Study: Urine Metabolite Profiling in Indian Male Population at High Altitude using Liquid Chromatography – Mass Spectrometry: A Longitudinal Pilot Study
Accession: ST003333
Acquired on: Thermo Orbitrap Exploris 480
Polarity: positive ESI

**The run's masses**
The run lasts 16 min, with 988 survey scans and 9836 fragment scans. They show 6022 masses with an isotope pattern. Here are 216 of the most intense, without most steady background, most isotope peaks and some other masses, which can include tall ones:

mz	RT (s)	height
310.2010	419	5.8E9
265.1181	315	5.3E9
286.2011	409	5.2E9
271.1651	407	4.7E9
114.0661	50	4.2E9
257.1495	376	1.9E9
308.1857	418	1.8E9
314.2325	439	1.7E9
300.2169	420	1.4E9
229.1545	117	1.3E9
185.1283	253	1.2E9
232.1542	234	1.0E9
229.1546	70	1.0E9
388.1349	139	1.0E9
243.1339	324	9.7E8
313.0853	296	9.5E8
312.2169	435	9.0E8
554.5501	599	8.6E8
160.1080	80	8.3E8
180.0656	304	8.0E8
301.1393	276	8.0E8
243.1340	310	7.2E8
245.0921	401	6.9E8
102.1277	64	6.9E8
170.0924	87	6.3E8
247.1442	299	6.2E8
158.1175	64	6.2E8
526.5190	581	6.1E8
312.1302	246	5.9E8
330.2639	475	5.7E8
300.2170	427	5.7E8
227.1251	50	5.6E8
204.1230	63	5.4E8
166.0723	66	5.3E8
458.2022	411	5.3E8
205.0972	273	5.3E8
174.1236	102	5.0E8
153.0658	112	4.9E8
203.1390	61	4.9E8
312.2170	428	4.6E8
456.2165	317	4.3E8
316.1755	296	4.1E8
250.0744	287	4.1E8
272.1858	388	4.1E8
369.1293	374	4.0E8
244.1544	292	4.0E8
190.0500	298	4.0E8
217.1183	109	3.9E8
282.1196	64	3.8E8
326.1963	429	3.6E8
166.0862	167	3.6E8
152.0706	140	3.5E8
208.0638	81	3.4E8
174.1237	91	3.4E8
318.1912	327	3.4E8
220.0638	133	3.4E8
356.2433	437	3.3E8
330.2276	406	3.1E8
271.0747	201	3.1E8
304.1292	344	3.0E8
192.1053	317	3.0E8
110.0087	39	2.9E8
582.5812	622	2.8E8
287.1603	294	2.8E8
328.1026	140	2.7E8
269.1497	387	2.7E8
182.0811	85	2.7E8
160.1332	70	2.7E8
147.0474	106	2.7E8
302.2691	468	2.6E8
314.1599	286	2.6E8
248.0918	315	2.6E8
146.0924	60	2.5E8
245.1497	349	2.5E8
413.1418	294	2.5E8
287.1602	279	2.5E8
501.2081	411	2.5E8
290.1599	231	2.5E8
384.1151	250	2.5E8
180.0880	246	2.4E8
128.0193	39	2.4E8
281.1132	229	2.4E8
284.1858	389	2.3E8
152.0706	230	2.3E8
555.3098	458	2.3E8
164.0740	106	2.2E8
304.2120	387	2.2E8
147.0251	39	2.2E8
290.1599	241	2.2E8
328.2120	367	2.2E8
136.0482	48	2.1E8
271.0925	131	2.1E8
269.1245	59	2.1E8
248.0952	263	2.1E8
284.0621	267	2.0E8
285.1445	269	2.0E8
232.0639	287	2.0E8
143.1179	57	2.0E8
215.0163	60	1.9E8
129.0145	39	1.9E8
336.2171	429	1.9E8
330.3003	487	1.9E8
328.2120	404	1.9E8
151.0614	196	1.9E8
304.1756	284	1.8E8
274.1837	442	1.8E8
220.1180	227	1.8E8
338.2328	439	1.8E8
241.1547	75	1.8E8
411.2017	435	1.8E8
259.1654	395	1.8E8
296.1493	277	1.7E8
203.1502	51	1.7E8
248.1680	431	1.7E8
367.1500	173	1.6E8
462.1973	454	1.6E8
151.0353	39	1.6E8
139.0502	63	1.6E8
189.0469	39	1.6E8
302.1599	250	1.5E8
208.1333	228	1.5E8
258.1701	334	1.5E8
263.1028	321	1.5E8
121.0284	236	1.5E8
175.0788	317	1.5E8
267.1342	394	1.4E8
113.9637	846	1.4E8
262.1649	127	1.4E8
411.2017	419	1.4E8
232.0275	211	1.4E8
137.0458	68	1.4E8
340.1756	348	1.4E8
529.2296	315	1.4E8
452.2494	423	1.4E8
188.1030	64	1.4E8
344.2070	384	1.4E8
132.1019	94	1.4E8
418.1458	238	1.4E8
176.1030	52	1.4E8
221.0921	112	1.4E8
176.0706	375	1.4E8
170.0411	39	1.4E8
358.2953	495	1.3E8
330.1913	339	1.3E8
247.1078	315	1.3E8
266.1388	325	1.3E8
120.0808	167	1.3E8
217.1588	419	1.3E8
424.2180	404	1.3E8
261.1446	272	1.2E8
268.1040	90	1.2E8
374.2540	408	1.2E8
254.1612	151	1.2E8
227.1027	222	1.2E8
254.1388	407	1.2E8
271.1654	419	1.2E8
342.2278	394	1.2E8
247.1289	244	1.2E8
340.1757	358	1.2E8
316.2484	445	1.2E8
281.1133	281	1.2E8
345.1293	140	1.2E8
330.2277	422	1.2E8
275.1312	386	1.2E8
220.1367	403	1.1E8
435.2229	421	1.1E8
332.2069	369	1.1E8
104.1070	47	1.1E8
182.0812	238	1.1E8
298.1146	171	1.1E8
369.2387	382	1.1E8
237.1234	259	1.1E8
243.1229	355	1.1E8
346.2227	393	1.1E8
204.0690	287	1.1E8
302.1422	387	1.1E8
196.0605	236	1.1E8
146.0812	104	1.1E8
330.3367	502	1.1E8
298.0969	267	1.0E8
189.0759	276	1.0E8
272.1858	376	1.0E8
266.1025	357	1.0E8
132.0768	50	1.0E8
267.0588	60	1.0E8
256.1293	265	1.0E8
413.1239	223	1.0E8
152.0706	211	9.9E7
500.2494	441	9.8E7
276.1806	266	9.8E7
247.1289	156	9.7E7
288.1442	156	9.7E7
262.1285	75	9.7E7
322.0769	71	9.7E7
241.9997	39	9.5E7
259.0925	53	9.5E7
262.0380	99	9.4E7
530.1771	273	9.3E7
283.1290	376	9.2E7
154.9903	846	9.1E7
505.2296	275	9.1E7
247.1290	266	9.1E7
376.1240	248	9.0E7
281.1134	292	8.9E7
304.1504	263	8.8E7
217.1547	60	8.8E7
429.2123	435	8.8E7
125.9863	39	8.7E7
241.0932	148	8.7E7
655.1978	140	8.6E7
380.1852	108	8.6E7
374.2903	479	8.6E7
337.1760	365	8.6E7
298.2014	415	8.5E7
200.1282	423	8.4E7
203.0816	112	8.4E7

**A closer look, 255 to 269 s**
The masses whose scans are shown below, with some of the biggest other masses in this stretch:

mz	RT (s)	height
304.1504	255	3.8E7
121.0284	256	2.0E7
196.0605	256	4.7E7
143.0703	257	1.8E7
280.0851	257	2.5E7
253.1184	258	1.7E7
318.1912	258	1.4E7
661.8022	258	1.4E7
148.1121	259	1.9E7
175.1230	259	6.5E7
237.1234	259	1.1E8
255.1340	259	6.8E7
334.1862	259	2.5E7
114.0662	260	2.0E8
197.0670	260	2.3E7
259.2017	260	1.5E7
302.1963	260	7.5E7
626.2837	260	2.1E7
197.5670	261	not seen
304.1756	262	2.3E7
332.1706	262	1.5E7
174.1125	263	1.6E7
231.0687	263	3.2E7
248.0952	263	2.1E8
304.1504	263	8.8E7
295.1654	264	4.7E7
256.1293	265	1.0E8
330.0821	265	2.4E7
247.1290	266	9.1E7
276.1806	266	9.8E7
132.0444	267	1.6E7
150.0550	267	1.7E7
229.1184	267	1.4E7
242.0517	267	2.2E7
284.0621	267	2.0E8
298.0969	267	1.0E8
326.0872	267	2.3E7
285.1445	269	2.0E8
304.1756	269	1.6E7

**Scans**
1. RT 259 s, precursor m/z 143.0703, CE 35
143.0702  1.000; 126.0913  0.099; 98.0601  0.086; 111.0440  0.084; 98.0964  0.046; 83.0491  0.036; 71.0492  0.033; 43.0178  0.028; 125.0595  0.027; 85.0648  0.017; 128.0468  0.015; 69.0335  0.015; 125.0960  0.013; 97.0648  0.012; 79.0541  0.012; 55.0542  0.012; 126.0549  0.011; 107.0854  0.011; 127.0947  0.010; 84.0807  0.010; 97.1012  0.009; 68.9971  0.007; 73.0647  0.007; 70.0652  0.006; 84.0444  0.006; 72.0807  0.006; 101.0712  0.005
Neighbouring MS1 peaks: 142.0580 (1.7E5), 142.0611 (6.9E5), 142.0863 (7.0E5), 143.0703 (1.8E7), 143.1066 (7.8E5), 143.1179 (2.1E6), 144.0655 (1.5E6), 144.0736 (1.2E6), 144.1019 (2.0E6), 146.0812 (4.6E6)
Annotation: C7H11O3+; most likely C7H10O3 as [M+H]+. No structure assigned. Estimated probability 0.97.
Assigned peaks:
143.0702 C7H11O3+ (precursor)
125.0595 C7H9O2+ (H2O lost)
111.0440 C6H7O2+ (CH4O lost)
97.0648 C6H9O+ (CH2O2 lost)
85.0648 C5H9O+ (C2H2O2 lost)
83.0491 C5H7O+ (C2H4O2 lost)
79.0541 C6H7+ (CH2O2 + H2O lost)
73.0647 C4H9O+ (C3H2O2 lost)
71.0492 C4H7O+ (C3H4O2 lost)
69.0335 C4H5O+ (C3H6O2 lost)
68.9971 C3HO2+ (C4H10O lost)
55.0542 C4H7+ (C3H4O3 lost)
43.0178 C2H3O+ (C5H8O2 lost)
Chance of each structure for C7H10O3 [M+H]+:
4-methoxy-5,5-dimethylfuran-2-one, COC1=CC(=O)OC1(C)C (0.05)
2,3-dimethoxycyclopent-2-en-1-one, COC1=C(OC)C(=O)CC1 (0.03)
COC1=CC(=O)OCC1C (in silico) (0.03)
not listed (0.89)

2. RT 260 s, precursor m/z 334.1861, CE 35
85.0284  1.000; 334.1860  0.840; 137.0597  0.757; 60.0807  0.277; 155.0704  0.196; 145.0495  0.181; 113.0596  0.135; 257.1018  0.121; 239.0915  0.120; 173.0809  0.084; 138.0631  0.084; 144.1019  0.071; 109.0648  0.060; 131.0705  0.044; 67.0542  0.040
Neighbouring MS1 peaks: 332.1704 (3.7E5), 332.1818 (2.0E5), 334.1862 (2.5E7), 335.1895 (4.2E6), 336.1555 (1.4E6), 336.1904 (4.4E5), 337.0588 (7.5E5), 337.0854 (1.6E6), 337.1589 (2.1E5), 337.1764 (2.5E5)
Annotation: A weak lead: CAR 8:1;O3, C15H27NO7, [M+H]+. Estimated probability 0.65.
Assigned peaks:
334.1860 C15H28NO7+ (precursor)
257.1018 C12H17O6+
239.0915 C12H15O5+
173.0809 C8H13O4+ (C7H15NO3 lost)
155.0704 C8H11O3+ (C7H17NO4 lost)
145.0495 C6H9O4+ (C9H19NO3 lost)
144.1019 C7H14NO2+ (C8H14O5 lost)
137.0597 C8H9O2+
131.0705 C6H11O3+
113.0596 C6H9O2+
109.0648 C7H9O+
85.0284 C4H5O2+
67.0542 C5H7+
60.0807 C3H10N+

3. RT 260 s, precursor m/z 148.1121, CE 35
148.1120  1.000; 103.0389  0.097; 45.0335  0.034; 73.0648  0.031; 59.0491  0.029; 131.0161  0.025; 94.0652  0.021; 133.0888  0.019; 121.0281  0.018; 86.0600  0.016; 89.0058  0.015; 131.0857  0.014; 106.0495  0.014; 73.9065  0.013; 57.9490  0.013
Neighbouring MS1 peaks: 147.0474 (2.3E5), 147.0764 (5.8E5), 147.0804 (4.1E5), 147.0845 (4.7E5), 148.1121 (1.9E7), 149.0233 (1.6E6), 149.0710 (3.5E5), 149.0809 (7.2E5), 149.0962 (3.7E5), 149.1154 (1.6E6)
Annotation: Ion formula C10H14N+; adduct and structure open. A better scan would help confirm this.

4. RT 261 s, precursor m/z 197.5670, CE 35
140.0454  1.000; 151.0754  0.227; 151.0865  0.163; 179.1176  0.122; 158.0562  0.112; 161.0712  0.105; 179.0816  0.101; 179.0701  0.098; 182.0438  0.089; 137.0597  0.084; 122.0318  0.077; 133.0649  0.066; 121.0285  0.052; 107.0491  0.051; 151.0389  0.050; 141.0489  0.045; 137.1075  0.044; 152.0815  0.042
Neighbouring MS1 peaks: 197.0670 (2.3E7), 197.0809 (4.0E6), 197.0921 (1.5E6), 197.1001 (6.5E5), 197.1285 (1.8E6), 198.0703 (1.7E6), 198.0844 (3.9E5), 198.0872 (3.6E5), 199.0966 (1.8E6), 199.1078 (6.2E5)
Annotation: Unassigned.

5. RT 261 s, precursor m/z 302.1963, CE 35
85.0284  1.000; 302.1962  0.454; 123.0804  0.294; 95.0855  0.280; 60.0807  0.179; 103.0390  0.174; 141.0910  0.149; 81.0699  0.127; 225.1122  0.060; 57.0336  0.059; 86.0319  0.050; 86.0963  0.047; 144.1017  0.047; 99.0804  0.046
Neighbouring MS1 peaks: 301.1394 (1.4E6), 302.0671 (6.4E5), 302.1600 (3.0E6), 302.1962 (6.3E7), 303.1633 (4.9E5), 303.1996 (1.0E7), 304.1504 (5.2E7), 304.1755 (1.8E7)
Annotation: Lipid: CAR 8:1;O (C15H27NO5, [M+H]+).
Assigned peaks:
302.1962 C15H28NO5+ (precursor)
225.1122 C12H17O4+
144.1017 C7H14NO2+ (C8H14O3 lost)
141.0910 C8H13O2+ (C7H15NO3 lost)
123.0804 C8H11O+ (C7H17NO4 lost)
103.0390 C4H7O3+ (C11H21NO2 lost)
99.0804 C6H11O+
95.0855 C7H11+
86.0963 C5H12N+
85.0284 C4H5O2+
81.0699 C6H9+
60.0807 C3H10N+
57.0336 C3H5O+

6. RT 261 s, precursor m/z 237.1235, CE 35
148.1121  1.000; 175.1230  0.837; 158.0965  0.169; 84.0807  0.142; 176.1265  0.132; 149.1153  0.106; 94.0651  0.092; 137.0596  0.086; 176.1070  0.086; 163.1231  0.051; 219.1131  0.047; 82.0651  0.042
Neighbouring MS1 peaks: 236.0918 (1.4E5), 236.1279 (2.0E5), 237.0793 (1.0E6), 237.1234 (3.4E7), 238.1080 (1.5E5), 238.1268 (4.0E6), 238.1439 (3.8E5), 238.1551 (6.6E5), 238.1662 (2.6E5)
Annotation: Ion formula C12H17N2O3+; adduct and structure open. Estimated probability 1.00.
Assigned peaks:
219.1131 C12H15N2O2+ (H2O lost)
176.1070 C11H14NO+ (CH3NO2 lost)
175.1230 C11H15N2+ (CH2O3 lost)
163.1231 C10H15N2+ (C2H2O3 lost)
158.0965 C11H12N+ (CH5NO3 lost)
148.1121 C10H14N+ (C2H3NO3 lost)
137.0596 C8H9O2+ (C4H8N2O lost)
94.0651 C6H8N+ (C6H9NO3 lost)
84.0807 C5H10N+ (C7H7NO3 lost)
82.0651 C5H8N+ (C7H9NO3 lost)
Chance of each structure for C12H18N2O4 [M+H-H2O]+:
pyrraline, NC(CCCCn1c(C=O)ccc1CO)C(=O)O (0.25)
not listed (0.75)

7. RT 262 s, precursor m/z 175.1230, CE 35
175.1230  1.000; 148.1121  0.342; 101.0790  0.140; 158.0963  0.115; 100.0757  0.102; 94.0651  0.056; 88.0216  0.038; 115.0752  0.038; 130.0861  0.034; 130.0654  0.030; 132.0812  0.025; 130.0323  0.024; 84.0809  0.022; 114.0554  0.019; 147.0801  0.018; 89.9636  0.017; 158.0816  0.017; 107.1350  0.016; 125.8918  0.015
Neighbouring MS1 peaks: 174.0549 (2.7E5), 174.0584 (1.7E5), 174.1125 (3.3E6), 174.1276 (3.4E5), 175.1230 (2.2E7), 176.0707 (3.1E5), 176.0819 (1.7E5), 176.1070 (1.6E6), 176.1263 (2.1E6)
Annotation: Appears at about the same time as scan 6, which has this ion among its fragments, so it may be a piece formed before the scan. Without that clue: Ion formula C11H15N2+; adduct and structure open. Possibly formed in the source. Estimated probability 0.96.
Assigned peaks:
175.1230 C11H15N2+ (precursor)
158.0963 C11H12N+ (NH3 lost)
148.1121 C10H14N+ (HCN lost)
132.0812 C9H10N+ (C2H5N lost)
130.0654 C9H8N+ (C2H7N lost)
94.0651 C6H8N+ (C5H7N lost)
84.0809 C5H10N+ (C6H5N lost)

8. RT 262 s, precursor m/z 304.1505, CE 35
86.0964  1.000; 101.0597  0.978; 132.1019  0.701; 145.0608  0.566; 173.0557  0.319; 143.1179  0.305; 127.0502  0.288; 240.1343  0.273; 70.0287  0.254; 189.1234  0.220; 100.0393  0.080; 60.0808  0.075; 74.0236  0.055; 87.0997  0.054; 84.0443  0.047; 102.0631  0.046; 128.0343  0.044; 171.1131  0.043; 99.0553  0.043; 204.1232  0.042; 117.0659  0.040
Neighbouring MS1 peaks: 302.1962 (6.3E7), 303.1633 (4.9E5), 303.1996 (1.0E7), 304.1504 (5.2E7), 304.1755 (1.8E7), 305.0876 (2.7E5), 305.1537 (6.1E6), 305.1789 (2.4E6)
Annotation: C12H22N3O6+; most likely C12H21N3O6 as [M+H]+. No structure assigned. Estimated probability 1.00.
Assigned peaks:
240.1343 C11H18N3O3+ (CH2O2 + H2O lost)
204.1232 C9H18NO4+ (C3H4N2O2 lost)
189.1234 C8H17N2O3+ (C4H5NO3 lost)
173.0557 C6H9N2O4+ (C6H13NO2 lost)
171.1131 C8H15N2O2+ (C4H7NO4 lost)
145.0608 C5H9N2O3+ (C7H13NO3 lost)
143.1179 C7H15N2O+ (C5H7NO5 lost)
132.1019 C6H14NO2+ (C6H8N2O4 lost)
128.0343 C5H6NO3+ (C7H16N2O3 lost)
127.0502 C5H7N2O2+ (C7H15NO4 lost)
117.0659 C4H9N2O2+ (C8H13NO4 lost)
101.0597 C5H9O2+
100.0393 C4H6NO2+
99.0553 C4H7N2O+
86.0964 C5H12N+
84.0443 C4H6NO+
74.0236 C2H4NO2+
70.0287 C3H4NO+
60.0808 C3H10N+
Chance of each structure for C12H21N3O6 [M+H]+:
Asp-Gly-Leu, CC(C)CC(NC(=O)CNC(=O)C(N)CC(=O)O)C(=O)O (0.11)
Asp-Gly-Ile, CCC(C)C(NC(=O)CNC(=O)C(N)CC(=O)O)C(=O)O (0.04)
not listed (0.85)

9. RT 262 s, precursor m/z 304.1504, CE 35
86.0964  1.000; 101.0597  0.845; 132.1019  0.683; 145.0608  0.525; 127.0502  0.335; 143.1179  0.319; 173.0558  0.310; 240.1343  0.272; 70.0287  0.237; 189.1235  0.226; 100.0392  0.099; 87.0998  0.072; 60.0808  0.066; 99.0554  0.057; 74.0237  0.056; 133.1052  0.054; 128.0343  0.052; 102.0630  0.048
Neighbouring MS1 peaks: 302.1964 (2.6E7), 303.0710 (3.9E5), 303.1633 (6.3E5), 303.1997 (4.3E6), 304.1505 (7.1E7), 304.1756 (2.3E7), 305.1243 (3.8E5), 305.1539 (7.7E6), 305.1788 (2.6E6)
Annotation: C12H22N3O6+; most likely C12H21N3O6 as [M+H]+. No structure assigned. Estimated probability 1.00.
Assigned peaks:
240.1343 C11H18N3O3+ (CH2O2 + H2O lost)
189.1235 C8H17N2O3+ (C4H5NO3 lost)
173.0558 C6H9N2O4+ (C6H13NO2 lost)
145.0608 C5H9N2O3+ (C7H13NO3 lost)
143.1179 C7H15N2O+ (C5H7NO5 lost)
132.1019 C6H14NO2+ (C6H8N2O4 lost)
128.0343 C5H6NO3+ (C7H16N2O3 lost)
127.0502 C5H7N2O2+ (C7H15NO4 lost)
101.0597 C5H9O2+
100.0392 C4H6NO2+
99.0554 C4H7N2O+
86.0964 C5H12N+
74.0237 C2H4NO2+
70.0287 C3H4NO+
60.0808 C3H10N+
Chance of each structure for C12H21N3O6 [M+H]+:
Asp-Gly-Leu, CC(C)CC(NC(=O)CNC(=O)C(N)CC(=O)O)C(=O)O (0.11)
Asp-Gly-Ile, CCC(C)C(NC(=O)CNC(=O)C(N)CC(=O)O)C(=O)O (0.04)
not listed (0.85)

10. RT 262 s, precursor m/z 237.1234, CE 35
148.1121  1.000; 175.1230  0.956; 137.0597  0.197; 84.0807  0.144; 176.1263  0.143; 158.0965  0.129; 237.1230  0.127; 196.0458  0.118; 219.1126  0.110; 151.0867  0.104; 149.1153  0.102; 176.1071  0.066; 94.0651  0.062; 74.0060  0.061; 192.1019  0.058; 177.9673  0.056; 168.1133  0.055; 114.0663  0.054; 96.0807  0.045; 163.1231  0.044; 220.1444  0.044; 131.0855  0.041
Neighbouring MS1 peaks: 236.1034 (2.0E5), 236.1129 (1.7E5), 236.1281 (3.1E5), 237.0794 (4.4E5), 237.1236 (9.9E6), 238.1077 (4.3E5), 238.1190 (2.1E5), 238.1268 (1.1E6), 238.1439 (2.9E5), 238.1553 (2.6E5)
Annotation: Ion formula C12H17N2O3+; adduct and structure open. Estimated probability 1.00.
Assigned peaks:
237.1230 C12H17N2O3+ (precursor)
219.1126 C12H15N2O2+ (H2O lost)
192.1019 C11H14NO2+ (CH3NO lost)
176.1071 C11H14NO+ (CH3NO2 lost)
175.1230 C11H15N2+ (CH2O3 lost)
163.1231 C10H15N2+ (C2H2O3 lost)
158.0965 C11H12N+ (CH5NO3 lost)
151.0867 C8H11N2O+ (C4H6O2 lost)
148.1121 C10H14N+ (C2H3NO3 lost)
137.0597 C8H9O2+ (C4H8N2O lost)
131.0855 C10H11+ (C2H6N2O3 lost)
96.0807 C6H10N+ (C6H7NO3 lost)
94.0651 C6H8N+ (C6H9NO3 lost)
84.0807 C5H10N+ (C7H7NO3 lost)
Chance of each structure for C12H18N2O4 [M+H-H2O]+:
pyrraline, NC(CCCCn1c(C=O)ccc1CO)C(=O)O (0.25)
not listed (0.75)

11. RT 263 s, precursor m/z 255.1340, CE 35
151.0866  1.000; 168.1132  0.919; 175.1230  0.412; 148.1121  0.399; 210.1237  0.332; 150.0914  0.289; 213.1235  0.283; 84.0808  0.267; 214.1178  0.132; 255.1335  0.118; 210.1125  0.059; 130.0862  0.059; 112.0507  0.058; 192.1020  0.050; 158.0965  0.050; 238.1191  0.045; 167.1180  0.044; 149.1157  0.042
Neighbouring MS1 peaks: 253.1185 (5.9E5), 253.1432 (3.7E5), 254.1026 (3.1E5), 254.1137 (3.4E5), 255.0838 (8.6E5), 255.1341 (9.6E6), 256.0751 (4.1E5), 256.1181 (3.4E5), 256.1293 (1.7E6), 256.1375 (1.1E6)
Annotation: C12H19N2O4+; most likely C12H18N2O4 as [M+H]+. No structure assigned. Estimated probability 0.96.
Assigned peaks:
255.1335 C12H19N2O4+ (precursor)
213.1235 C10H17N2O3+ (C2H2O lost)
210.1125 C11H16NO3+ (CH3NO lost)
192.1020 C11H14NO2+ (CH5NO2 lost)
175.1230 C11H15N2+ (CH4O4 lost)
167.1180 C9H15N2O+ (C3H4O3 lost)
158.0965 C11H12N+
151.0866 C8H11N2O+ (C4H8O3 lost)
150.0914 C9H12NO+ (C3H7NO3 lost)
148.1121 C10H14N+ (C2H5NO4 lost)
130.0862 C6H12NO2+ (C6H7NO2 lost)
84.0808 C5H10N+ (C7H9NO4 lost)

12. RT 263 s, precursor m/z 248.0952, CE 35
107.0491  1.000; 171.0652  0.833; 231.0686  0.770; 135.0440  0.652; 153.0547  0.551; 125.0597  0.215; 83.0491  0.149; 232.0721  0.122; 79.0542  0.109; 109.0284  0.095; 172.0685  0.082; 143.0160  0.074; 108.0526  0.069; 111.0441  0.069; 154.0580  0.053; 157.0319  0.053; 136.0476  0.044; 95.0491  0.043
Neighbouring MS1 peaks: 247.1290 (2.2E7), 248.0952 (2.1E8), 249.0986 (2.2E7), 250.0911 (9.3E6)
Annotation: Ion formula C10H18NO4S+; adduct and structure open. Estimated probability 0.99.
Assigned peaks:
231.0686 C10H15O4S+ (NH3 lost)
171.0652 C8H11O4+ (C2H7NS lost)
157.0319 C7H9O2S+ (C3H9NO2 lost)
153.0547 C8H9O3+
143.0160 C6H7O2S+ (C4H11NO2 lost)
135.0440 C8H7O2+
125.0597 C7H9O2+ (C3H9NO2S lost)
111.0441 C6H7O2+ (C4H11NO2S lost)
109.0284 C6H5O2+
107.0491 C7H7O+
95.0491 C6H7O+ (C4H11NO3S lost)
83.0491 C5H7O+ (C5H11NO3S lost)
79.0542 C6H7+ (C4H11NO4S lost)

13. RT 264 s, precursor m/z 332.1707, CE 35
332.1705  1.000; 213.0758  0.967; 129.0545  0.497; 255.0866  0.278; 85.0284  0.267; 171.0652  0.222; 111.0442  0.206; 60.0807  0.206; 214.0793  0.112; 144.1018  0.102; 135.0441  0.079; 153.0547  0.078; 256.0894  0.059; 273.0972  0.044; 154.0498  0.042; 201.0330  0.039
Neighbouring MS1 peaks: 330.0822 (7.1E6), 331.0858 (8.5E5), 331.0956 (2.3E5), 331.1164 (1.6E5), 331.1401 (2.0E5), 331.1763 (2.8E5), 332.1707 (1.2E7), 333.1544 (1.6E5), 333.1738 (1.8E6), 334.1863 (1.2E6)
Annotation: Probably CAR 8:2;O3, C15H25NO7, as [M+H]+. Estimated probability 0.73.
Assigned peaks:
332.1705 C15H26NO7+ (precursor)
273.0972 C12H17O7+ (C3H9N lost)
255.0866 C12H15O6+
213.0758 C10H13O5+ (C5H13NO2 lost)
171.0652 C8H11O4+ (C7H15NO3 lost)
154.0498 C7H8NO3+ (C8H18O4 lost)
153.0547 C8H9O3+ (C7H17NO4 lost)
144.1018 C7H14NO2+ (C8H12O5 lost)
135.0441 C8H7O2+
129.0545 C6H9O3+
111.0442 C6H7O2+
85.0284 C4H5O2+
60.0807 C3H10N+

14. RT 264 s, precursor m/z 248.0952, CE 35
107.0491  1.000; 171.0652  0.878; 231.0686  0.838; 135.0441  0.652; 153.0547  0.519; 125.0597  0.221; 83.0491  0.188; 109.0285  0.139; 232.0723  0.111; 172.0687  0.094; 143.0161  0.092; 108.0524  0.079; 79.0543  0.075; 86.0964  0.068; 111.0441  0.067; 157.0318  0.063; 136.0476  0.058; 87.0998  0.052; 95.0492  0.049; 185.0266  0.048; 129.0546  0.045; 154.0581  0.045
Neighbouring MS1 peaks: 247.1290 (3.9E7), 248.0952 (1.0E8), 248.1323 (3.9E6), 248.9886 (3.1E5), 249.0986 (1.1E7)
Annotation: Ion formula C10H18NO4S+; adduct and structure open. Estimated probability 0.97.
Assigned peaks:
231.0686 C10H15O4S+ (NH3 lost)
185.0266 C8H9O3S+
171.0652 C8H11O4+ (C2H7NS lost)
157.0318 C7H9O2S+ (C3H9NO2 lost)
153.0547 C8H9O3+
143.0161 C6H7O2S+ (C4H11NO2 lost)
135.0441 C8H7O2+
129.0546 C6H9O3+ (C4H9NOS lost)
125.0597 C7H9O2+ (C3H9NO2S lost)
111.0441 C6H7O2+ (C4H11NO2S lost)
109.0285 C6H5O2+
107.0491 C7H7O+
95.0492 C6H7O+ (C4H11NO3S lost)
83.0491 C5H7O+ (C5H11NO3S lost)
79.0543 C6H7+ (C4H11NO4S lost)

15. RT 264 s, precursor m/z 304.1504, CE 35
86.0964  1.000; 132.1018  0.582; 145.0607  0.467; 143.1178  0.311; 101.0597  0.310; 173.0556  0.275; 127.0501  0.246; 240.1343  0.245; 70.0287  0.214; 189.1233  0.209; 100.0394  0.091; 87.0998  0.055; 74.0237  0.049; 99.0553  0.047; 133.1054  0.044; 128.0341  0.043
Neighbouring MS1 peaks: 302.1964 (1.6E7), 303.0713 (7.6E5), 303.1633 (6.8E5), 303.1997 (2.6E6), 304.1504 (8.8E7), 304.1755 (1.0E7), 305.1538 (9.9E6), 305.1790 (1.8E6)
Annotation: C12H22N3O6+; most likely C12H21N3O6 as [M+H]+. No structure assigned. Estimated probability 0.98.
Assigned peaks:
240.1343 C11H18N3O3+ (CH2O2 + H2O lost)
189.1233 C8H17N2O3+ (C4H5NO3 lost)
173.0556 C6H9N2O4+ (C6H13NO2 lost)
145.0607 C5H9N2O3+ (C7H13NO3 lost)
143.1178 C7H15N2O+ (C5H7NO5 lost)
132.1018 C6H14NO2+ (C6H8N2O4 lost)
128.0341 C5H6NO3+ (C7H16N2O3 lost)
127.0501 C5H7N2O2+ (C7H15NO4 lost)
101.0597 C5H9O2+
100.0394 C4H6NO2+
99.0553 C4H7N2O+
86.0964 C5H12N+
74.0237 C2H4NO2+
70.0287 C3H4NO+
Chance of each structure for C12H21N3O6 [M+H]+:
Asp-Gly-Leu, CC(C)CC(NC(=O)CNC(=O)C(N)CC(=O)O)C(=O)O (0.16)
Asp-Gly-Ile, CCC(C)C(NC(=O)CNC(=O)C(N)CC(=O)O)C(=O)O (0.09)
not listed (0.75)

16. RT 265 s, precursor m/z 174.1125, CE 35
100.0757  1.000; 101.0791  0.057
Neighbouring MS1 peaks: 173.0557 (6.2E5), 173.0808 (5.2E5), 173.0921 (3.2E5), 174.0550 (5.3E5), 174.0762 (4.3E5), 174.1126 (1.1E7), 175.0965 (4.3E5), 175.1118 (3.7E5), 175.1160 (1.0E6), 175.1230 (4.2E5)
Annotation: C8H16NO3+; most likely C8H15NO3 as [M+H]+. No structure assigned. Estimated probability 0.84.
Assigned peaks:
100.0757 C5H10NO+ (C3H6O2 lost)

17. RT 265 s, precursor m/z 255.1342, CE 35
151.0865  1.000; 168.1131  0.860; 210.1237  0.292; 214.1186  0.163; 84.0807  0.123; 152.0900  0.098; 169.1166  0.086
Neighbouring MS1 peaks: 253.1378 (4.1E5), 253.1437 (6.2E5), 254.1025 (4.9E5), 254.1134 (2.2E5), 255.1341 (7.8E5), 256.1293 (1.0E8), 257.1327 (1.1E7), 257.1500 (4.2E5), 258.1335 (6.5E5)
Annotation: Low-mass fragments fit 151.0865 C8H11N2O+, 84.0807 C5H10N+.

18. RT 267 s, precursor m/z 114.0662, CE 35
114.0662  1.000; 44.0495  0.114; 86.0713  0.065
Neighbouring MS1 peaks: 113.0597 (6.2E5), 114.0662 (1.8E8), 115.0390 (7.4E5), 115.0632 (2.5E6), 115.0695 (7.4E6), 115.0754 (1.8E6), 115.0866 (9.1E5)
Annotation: Likely Creatinine, CN1CC(=O)NC1=N (C4H7N3O, [M+H]+). Estimated probability 0.85.
Assigned peaks:
114.0662 C4H8N3O+ (precursor)
86.0713 C3H8N3+ (CO lost)
44.0495 C2H6N+ (C2H2N2O lost)
Chance of each structure for C4H7N3O [M+H]+:
Creatinine, CN1CC(=O)NC1=N (0.85)
not listed (0.15)

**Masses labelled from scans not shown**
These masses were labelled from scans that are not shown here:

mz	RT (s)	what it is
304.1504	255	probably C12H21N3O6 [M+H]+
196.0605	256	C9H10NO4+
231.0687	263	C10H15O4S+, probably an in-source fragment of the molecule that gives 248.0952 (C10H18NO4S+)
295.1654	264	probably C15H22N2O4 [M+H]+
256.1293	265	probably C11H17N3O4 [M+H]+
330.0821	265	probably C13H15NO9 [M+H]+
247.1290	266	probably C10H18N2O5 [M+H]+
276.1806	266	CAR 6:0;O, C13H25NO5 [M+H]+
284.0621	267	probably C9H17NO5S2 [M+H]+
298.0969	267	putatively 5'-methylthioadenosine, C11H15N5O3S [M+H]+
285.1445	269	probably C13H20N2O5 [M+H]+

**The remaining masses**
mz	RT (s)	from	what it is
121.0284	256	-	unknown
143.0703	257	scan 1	probably C7H10O3 [M+H]+
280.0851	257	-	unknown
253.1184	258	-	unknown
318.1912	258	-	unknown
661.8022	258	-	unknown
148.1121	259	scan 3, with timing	C10H14N+, probably an in-source fragment of the molecule that gives 255.1340 (C12H18N2O4)
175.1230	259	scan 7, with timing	C11H15N2+, probably an in-source fragment of the molecule that gives 255.1340 (C12H18N2O4)
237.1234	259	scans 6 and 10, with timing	probably [M+H-H2O]+ of the molecule that gives 255.1340 (C12H18N2O4)
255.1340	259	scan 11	probably C12H18N2O4 [M+H]+
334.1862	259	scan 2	tentatively CAR 8:1;O3, C15H27NO7 [M+H]+
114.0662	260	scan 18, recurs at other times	likely Creatinine, C4H7N3O [M+H]+ (perhaps background, or a peak's tail)
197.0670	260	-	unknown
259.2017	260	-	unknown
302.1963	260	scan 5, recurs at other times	CAR 8:1;O, C15H27NO5 [M+H]+ (perhaps background, or a peak's tail)
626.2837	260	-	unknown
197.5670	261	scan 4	unknown
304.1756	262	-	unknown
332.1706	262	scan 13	likely CAR 8:2;O3, C15H25NO7 [M+H]+
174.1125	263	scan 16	probably C8H15NO3 [M+H]+
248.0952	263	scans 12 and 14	C10H18NO4S+
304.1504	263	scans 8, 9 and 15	probably C12H21N3O6 [M+H]+
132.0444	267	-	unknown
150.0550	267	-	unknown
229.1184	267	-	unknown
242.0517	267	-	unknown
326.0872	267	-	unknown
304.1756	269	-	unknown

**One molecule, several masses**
- At 259 s, 4 masses probably come from one molecule, C12H18N2O4: 255.1340 [M+H]+, 237.1234 [M+H-H2O]+, 148.1121 fragment and 175.1230 fragment.